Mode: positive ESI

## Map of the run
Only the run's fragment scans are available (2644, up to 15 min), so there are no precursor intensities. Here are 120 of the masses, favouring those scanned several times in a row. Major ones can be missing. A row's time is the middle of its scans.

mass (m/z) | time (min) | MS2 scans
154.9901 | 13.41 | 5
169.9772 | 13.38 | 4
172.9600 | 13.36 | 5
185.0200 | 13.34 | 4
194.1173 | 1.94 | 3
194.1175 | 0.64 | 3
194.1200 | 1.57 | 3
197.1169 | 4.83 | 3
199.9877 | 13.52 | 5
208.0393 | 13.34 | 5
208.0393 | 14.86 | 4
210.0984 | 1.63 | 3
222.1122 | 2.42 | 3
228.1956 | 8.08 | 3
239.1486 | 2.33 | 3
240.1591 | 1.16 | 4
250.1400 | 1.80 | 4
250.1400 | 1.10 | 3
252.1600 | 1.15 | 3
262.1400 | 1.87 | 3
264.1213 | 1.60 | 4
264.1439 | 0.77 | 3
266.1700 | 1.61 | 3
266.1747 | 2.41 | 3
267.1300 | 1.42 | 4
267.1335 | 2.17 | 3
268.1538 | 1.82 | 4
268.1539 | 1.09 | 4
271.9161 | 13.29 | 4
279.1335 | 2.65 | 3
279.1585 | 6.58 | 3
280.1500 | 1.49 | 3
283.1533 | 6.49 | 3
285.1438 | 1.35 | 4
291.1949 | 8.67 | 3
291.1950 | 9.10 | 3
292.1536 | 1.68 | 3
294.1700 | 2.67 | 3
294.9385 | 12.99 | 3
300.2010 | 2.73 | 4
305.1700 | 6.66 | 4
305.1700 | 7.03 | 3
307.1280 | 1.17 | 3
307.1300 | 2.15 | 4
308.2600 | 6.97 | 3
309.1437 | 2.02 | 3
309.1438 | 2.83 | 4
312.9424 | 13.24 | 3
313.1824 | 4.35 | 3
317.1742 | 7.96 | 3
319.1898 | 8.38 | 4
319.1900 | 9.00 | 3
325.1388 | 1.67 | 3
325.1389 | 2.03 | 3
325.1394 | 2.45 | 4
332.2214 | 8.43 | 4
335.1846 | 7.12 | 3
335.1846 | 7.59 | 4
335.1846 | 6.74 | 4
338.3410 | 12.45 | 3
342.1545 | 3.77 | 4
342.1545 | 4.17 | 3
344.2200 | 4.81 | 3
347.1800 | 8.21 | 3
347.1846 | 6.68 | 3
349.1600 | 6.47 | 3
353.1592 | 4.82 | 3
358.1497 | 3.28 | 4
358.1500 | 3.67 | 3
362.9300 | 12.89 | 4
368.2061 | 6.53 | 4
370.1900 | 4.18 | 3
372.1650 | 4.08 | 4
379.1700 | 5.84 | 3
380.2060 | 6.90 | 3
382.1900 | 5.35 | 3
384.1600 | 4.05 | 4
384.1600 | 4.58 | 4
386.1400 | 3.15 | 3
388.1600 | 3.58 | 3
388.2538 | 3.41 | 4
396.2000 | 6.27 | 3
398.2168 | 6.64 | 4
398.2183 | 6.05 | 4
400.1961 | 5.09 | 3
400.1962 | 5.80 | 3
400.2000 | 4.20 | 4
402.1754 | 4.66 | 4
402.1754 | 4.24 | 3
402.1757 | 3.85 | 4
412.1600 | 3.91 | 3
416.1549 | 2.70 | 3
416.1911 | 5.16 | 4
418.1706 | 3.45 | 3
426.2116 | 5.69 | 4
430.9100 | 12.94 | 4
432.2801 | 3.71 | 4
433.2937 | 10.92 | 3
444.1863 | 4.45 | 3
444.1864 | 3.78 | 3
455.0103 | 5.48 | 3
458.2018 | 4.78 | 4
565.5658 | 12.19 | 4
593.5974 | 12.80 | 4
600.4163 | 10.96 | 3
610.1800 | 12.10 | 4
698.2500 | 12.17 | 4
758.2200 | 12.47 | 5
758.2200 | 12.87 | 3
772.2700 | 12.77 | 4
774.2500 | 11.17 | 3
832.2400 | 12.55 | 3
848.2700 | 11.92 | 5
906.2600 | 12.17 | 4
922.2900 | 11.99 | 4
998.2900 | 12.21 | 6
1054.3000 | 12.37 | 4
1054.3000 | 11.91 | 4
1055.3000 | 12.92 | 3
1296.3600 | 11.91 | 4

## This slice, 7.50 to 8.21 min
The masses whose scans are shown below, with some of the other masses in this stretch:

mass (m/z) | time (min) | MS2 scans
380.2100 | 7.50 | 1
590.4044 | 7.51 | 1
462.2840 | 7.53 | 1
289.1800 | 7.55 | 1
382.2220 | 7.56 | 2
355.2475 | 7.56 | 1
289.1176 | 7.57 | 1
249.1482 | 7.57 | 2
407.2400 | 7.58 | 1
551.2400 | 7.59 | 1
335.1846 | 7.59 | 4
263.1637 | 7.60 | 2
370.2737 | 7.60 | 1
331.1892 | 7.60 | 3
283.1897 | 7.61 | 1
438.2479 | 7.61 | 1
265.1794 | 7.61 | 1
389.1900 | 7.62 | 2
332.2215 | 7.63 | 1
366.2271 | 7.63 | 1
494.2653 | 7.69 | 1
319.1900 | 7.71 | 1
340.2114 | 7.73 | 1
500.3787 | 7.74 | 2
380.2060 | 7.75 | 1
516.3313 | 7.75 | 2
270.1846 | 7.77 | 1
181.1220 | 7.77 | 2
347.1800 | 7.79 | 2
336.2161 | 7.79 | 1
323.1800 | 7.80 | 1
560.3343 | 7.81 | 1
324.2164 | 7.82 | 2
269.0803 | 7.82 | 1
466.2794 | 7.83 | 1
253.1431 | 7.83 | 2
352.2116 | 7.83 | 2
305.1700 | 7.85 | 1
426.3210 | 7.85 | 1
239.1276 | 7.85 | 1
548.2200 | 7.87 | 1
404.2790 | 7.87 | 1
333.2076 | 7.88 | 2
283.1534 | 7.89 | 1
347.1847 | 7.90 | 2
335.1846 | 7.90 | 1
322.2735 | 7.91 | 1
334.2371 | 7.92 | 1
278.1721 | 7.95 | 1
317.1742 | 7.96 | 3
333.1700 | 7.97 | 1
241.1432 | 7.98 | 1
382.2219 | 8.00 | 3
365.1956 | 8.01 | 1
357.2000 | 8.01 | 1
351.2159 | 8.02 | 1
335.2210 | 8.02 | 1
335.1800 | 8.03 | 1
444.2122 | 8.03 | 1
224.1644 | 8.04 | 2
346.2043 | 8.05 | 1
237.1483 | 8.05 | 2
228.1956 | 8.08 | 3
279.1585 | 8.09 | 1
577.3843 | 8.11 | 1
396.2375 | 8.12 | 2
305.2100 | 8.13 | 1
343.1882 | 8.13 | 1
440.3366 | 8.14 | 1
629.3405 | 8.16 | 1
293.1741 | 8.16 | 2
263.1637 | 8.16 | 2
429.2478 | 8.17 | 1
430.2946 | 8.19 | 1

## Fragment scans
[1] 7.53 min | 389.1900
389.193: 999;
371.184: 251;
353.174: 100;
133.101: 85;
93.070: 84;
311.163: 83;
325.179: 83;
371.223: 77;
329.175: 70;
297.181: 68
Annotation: Low-mass fragments fit 93.070 C7H9+.

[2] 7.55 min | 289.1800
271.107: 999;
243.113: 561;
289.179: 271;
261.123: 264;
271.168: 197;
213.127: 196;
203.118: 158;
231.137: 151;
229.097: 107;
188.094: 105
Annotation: Mass differences fit H2O to 271.168. Assigned product ions: 271.168 C18H23O2+, 231.137 C15H19O2+, 213.127 C15H17O+. Ion formula probably C18H25O3+.

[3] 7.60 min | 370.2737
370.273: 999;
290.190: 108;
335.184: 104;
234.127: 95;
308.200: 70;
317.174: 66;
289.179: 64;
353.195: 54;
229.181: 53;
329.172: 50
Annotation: Fragment formulas: 308.200 C21H26NO+, 290.190 C21H24N+. Ion formula probably C24H36NO2+.

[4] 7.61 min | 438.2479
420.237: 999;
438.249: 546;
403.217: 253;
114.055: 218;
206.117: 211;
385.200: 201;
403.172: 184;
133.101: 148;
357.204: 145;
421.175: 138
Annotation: Ion formula probably C23H36NO7+.

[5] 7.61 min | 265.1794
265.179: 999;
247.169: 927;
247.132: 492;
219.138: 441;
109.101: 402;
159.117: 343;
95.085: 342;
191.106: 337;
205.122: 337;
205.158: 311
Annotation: Mass differences fit H2O to 247.169, C2H6O to 219.138, C2H4O2 to 205.158. Assigned product ions: 247.169 C16H23O2+, 219.138 C14H19O2+, 191.106 C12H15O2+, 159.117 C12H15+, 109.101 C8H13+, 95.085 C7H11+. Ion formula probably C16H25O3+.

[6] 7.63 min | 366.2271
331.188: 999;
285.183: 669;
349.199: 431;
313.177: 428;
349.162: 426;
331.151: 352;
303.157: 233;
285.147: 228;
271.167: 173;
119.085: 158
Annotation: Mass differences fit NH3 to 349.199. Composition C20H32NO5+; not identified further. This ion alone may not settle the call.

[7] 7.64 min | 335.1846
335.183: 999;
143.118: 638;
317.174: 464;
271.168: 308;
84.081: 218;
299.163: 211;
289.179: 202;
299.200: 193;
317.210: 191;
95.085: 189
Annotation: Mass differences fit H2O to 317.174, 2 H2O to 299.163, CH2O2 to 289.179, CH2O2 + H2O to 271.168. Low-mass fragments fit 143.118 C7H15N2O+, 95.085 C7H11+, 84.081 C5H10N+.

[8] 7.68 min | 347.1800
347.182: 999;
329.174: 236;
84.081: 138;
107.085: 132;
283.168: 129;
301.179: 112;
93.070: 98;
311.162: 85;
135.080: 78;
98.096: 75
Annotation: Low-mass fragments fit 135.080 C9H11O+, 107.085 C8H11+, 98.096 C6H12N+, 93.070 C7H9+, 84.081 C5H10N+.

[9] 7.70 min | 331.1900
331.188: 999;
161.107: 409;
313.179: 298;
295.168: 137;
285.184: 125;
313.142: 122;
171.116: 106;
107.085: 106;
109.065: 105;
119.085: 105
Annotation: Mass differences fit H2O to 313.179, 2 H2O to 295.168, CH2O2 to 285.184. Composition C20H27O4+; not identified further.

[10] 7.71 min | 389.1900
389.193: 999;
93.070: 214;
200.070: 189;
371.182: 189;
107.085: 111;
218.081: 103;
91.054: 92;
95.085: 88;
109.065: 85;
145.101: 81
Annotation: Low-mass fragments fit 109.065 C7H9O+, 107.085 C8H11+, 95.085 C7H11+, 93.070 C7H9+, 91.054 C7H7+.

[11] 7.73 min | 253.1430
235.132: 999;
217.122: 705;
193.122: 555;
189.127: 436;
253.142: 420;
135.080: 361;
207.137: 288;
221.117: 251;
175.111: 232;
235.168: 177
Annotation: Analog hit: artemisinin | CC1CCC2C(C)C(=O)OC3OC4(C)CCC1C32OO4 | [M+H-H2O]+ | delta -12.0000 | -C. (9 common, 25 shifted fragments) That gives C14H21O4+. The formula is firmer than the structure.

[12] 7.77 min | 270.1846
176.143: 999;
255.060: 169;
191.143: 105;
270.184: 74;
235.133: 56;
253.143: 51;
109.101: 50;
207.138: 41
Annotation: Peaks explained: 191.143 C13H19O+, 176.143 C12H18N+, 109.101 C8H13+. C18H24NO+; most likely C18H23NO as [M+H]+. No structure assigned.

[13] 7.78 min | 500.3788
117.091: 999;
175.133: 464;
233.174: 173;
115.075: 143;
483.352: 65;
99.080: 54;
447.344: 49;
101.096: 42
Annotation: Fragment formulas: 233.174 C12H25O4+, 175.133 C9H19O3+, 117.091 C6H13O2+, 115.075 C6H11O2+. [M+NH4]+ of C24H50O9, probably PPG (8), CC(O)COC(C)COC(C)COC(C)COC(C)COC(C)COC(C)COC(C)CO. Likely class: Organooxygen compounds.
Structure candidates for C24H50O9 [M+NH4]+, most likely first: PPG (8), CC(O)COC(C)COC(C)COC(C)COC(C)COC(C)COC(C)COC(C)CO: 0.76; OCCCOCCCOCCCOCCCOCCCOCCCOCCCOCCCO: 0.05; CC(O)COC(C)COC(C)COC(C)COCC(C)OCC(C)OCC(C)OCC(C)O: 0.04; none of these: 0.15

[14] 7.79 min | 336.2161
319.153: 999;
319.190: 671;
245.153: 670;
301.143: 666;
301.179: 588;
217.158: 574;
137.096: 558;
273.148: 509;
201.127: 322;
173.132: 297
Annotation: Mass differences fit NH3 to 319.190, H2O + NH3 to 301.179, C3H9NO2 to 245.153. C19H30NO4+; most likely C19H26O4 as [M+NH4]+. No structure assigned.

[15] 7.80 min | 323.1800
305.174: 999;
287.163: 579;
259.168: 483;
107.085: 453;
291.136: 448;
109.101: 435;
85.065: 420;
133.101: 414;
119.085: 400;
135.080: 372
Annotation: Low-mass fragments fit 135.080 C9H11O+, 119.085 C9H11+, 109.101 C8H13+, 107.085 C8H11+, 85.065 C5H9O+.

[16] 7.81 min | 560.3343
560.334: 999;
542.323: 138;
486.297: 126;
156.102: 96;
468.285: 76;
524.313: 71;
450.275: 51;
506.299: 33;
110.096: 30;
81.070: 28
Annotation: Mass differences fit H2O to 542.323, 2 H2O to 524.313. Formula candidates: C28H51NO8P+ 0.57; C35H46NO5+ 0.31. The first would be C28H50NO8P as [M+H]+. If C28H51NO8P+: assigned product ions: 542.323 C28H49NO7P+, 486.297 C25H45NO6P+, 156.102 C8H14NO2+.

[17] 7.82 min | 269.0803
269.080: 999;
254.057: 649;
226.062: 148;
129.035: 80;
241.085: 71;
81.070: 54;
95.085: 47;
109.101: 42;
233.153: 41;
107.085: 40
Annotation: Mass differences fit CO to 241.085. C16H13O4+; most likely C16H12O4 as [M+H]+. No structure assigned.

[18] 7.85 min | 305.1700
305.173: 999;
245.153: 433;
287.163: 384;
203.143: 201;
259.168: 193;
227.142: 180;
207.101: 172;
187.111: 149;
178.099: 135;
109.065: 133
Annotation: Low-mass fragments fit 109.065 C7H9O+.

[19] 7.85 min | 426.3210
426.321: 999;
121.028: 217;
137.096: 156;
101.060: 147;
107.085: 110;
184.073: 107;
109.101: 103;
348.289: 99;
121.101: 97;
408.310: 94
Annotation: Mass differences fit H2O to 408.310. Low-mass fragments fit 137.096 C9H13O+, 109.101 C8H13+, 107.085 C8H11+, 101.060 C5H9O2+.

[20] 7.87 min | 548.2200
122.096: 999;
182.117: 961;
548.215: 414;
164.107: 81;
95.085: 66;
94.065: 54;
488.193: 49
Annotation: Low-mass fragments fit 164.107 C10H14NO+, 122.096 C8H12N+, 95.085 C7H11+, 94.065 C6H8N+. Formula candidates: C20H38NO16+ 0.37.

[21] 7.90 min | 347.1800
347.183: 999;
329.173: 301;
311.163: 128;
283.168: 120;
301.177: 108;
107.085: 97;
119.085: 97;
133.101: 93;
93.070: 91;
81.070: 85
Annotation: Low-mass fragments fit 119.085 C9H11+, 107.085 C8H11+, 93.070 C7H9+, 81.070 C6H9+.

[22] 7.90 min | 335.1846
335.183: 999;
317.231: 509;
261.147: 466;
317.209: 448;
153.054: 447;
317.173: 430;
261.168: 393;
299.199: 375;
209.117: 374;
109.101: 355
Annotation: Mass differences fit H2O to 317.173. Composition C19H27O5+; not identified further.

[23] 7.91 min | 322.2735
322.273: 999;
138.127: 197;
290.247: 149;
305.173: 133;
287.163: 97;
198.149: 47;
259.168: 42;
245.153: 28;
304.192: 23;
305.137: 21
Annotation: Mass differences fit CH4O to 290.247. C20H36NO2+; most likely C20H35NO2 as [M+H]+. No structure assigned.

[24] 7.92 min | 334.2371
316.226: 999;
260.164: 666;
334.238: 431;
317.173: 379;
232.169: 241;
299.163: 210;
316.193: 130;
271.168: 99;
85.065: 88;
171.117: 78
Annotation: Mass differences fit H2O to 316.226. Peaks explained: 316.226 C20H30NO2+, 271.168 C18H23O2+, 260.164 C16H22NO2+, 232.169 C15H22NO+, 171.117 C13H15+, 85.065 C5H9O+. C20H32NO3+; most likely C20H31NO3 as [M+H]+. No structure assigned.

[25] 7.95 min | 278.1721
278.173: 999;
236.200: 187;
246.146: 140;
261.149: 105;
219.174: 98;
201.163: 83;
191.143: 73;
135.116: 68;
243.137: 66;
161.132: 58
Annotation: Mass differences fit CH4O to 246.146. Low-mass fragments fit 135.116 C10H15+.

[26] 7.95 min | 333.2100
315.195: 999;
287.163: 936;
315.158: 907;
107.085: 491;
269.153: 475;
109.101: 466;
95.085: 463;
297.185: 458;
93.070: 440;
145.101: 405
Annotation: Low-mass fragments fit 109.101 C8H13+, 107.085 C8H11+, 95.085 C7H11+, 93.070 C7H9+.

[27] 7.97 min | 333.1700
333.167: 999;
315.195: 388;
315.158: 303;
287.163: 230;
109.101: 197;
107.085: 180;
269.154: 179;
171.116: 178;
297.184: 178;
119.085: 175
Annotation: Mass differences fit CH2O2 to 287.163, CH2O2 + H2O to 269.154, C6H10O5 to 171.116. Fragment formulas: 315.158 C19H23O4+, 287.163 C18H23O3+, 109.101 C8H13+, 107.085 C8H11+. Composition C19H25O5+; not identified further.

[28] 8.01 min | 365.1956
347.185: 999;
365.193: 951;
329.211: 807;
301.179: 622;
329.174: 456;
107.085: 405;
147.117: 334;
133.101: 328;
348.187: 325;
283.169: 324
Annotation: Mass differences fit H2O to 347.185, 2 H2O to 329.174, CH2O2 + H2O to 301.179. Low-mass fragments fit 147.117 C11H15+, 107.085 C8H11+.

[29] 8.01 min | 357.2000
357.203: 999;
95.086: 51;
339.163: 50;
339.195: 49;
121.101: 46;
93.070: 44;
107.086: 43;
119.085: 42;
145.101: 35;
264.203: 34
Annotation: Low-mass fragments fit 119.085 C9H11+, 107.086 C8H11+, 95.086 C7H11+, 93.070 C7H9+.

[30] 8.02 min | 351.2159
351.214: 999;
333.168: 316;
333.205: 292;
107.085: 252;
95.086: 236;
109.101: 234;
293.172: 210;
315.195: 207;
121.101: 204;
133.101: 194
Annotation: Mass differences fit H2O to 333.205, 2 H2O to 315.195. Peaks explained: 333.205 C20H29O4+, 315.195 C20H27O3+, 109.101 C8H13+, 107.085 C8H11+, 95.086 C7H11+. C20H31O5+; most likely C20H30O5 as [M+H]+. No structure assigned.

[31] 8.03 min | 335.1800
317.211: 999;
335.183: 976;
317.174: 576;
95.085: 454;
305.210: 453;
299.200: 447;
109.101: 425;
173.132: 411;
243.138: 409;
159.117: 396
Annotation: Likely calcium adduct ion: CaC14H33NO3S+.

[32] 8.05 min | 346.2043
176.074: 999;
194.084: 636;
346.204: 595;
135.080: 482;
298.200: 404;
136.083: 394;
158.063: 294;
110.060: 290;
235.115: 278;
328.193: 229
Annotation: Peaks explained: 298.200 C16H28NO4+, 194.084 C7H16NO3S+, 176.074 C7H14NO2S+, 158.063 C7H12NOS+, 135.080 C9H11O+, 110.060 C6H8NO+. Ion formula probably C17H32NO4S+.

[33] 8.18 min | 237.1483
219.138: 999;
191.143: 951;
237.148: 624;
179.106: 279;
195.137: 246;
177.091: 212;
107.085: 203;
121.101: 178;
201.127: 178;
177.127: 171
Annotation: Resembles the [M+H]+ spectrum of Terrecyclic Acid (C=C1C(=O)CC2C3CCC(C(=O)O)C12CC3(C)C, m/z 249.1485); the precursor differs by -C. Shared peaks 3, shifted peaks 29. Formula C14H20O3, [M+H]+. The scaffold is a hypothesis.

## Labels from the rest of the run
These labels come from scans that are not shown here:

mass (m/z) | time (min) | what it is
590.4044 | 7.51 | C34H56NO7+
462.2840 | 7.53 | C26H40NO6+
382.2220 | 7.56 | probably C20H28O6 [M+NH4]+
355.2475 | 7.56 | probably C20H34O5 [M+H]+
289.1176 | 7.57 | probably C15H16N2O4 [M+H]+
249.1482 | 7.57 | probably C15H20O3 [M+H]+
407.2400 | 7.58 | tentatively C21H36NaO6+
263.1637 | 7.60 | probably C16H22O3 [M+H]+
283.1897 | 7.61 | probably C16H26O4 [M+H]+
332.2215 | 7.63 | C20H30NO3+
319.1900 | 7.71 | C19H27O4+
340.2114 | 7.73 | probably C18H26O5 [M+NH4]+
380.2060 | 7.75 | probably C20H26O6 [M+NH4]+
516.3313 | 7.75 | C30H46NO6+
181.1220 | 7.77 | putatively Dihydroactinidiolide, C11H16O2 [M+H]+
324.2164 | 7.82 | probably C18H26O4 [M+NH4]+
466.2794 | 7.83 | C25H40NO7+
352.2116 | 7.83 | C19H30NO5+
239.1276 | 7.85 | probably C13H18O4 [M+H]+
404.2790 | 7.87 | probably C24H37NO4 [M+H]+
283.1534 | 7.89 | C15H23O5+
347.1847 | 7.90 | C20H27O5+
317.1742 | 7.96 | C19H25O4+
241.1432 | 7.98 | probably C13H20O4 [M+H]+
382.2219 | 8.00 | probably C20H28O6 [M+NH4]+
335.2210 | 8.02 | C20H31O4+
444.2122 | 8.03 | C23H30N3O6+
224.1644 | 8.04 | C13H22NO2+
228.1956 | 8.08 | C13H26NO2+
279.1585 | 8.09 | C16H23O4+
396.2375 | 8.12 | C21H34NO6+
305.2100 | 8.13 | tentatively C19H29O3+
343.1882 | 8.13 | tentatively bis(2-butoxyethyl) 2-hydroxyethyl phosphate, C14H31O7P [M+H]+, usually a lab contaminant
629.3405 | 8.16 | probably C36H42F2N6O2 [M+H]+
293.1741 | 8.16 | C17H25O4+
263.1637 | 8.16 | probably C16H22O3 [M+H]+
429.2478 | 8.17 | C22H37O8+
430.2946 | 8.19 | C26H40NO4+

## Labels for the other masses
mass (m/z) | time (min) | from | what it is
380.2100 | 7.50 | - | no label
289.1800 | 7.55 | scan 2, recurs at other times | tentatively C18H25O3+ (perhaps background, or a peak's tail)
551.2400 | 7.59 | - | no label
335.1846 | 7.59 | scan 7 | no label
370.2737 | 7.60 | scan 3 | tentatively C24H36NO2+
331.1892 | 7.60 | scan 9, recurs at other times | C20H27O4+ (perhaps background, or a peak's tail)
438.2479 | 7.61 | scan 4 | tentatively C23H36NO7+
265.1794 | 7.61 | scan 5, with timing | probably [M+H-H2O]+ of the molecule that gives 283.1897 (C16H26O4)
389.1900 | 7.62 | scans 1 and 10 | no label
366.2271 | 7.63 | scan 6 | probably C20H32NO5+
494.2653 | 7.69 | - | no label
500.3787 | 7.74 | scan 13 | likely PPG (8), C24H50O9 [M+NH4]+, usually a lab contaminant
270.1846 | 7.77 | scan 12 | probably C18H23NO [M+H]+
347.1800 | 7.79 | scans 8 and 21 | no label
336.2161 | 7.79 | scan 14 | probably C19H26O4 [M+NH4]+
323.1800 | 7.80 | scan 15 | no label
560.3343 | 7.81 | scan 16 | no label
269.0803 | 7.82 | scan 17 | probably C16H12O4 [M+H]+
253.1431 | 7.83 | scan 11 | C14H21O4+
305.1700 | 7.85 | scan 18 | no label
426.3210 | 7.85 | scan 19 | no label
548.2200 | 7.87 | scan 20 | no label
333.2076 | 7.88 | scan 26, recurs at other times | no label (perhaps background, or a peak's tail)
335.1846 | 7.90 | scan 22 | C19H27O5+
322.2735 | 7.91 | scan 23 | probably C20H35NO2 [M+H]+
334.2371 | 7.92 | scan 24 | probably C20H31NO3 [M+H]+
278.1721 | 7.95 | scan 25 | no label
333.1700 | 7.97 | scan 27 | C19H25O5+
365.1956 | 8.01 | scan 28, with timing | probably [M+H]+ of the molecule that gives 382.2219 (C20H28O6)
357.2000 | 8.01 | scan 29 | no label
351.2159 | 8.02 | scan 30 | probably C20H30O5 [M+H]+
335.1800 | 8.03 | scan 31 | probably a calcium adduct ion
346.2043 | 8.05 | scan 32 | tentatively C17H32NO4S+
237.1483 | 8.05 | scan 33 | probably C14H20O3 [M+H]+
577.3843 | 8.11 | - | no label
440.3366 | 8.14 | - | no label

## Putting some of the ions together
- At 7.61 min, 2 masses probably come from one molecule, C16H26O4: 283.1897 [M+H]+ and 265.1794 [M+H-H2O]+.
- At 8.00 min, 2 masses probably come from one molecule, C20H28O6: 382.2219 [M+NH4]+ and 365.1956 [M+H]+.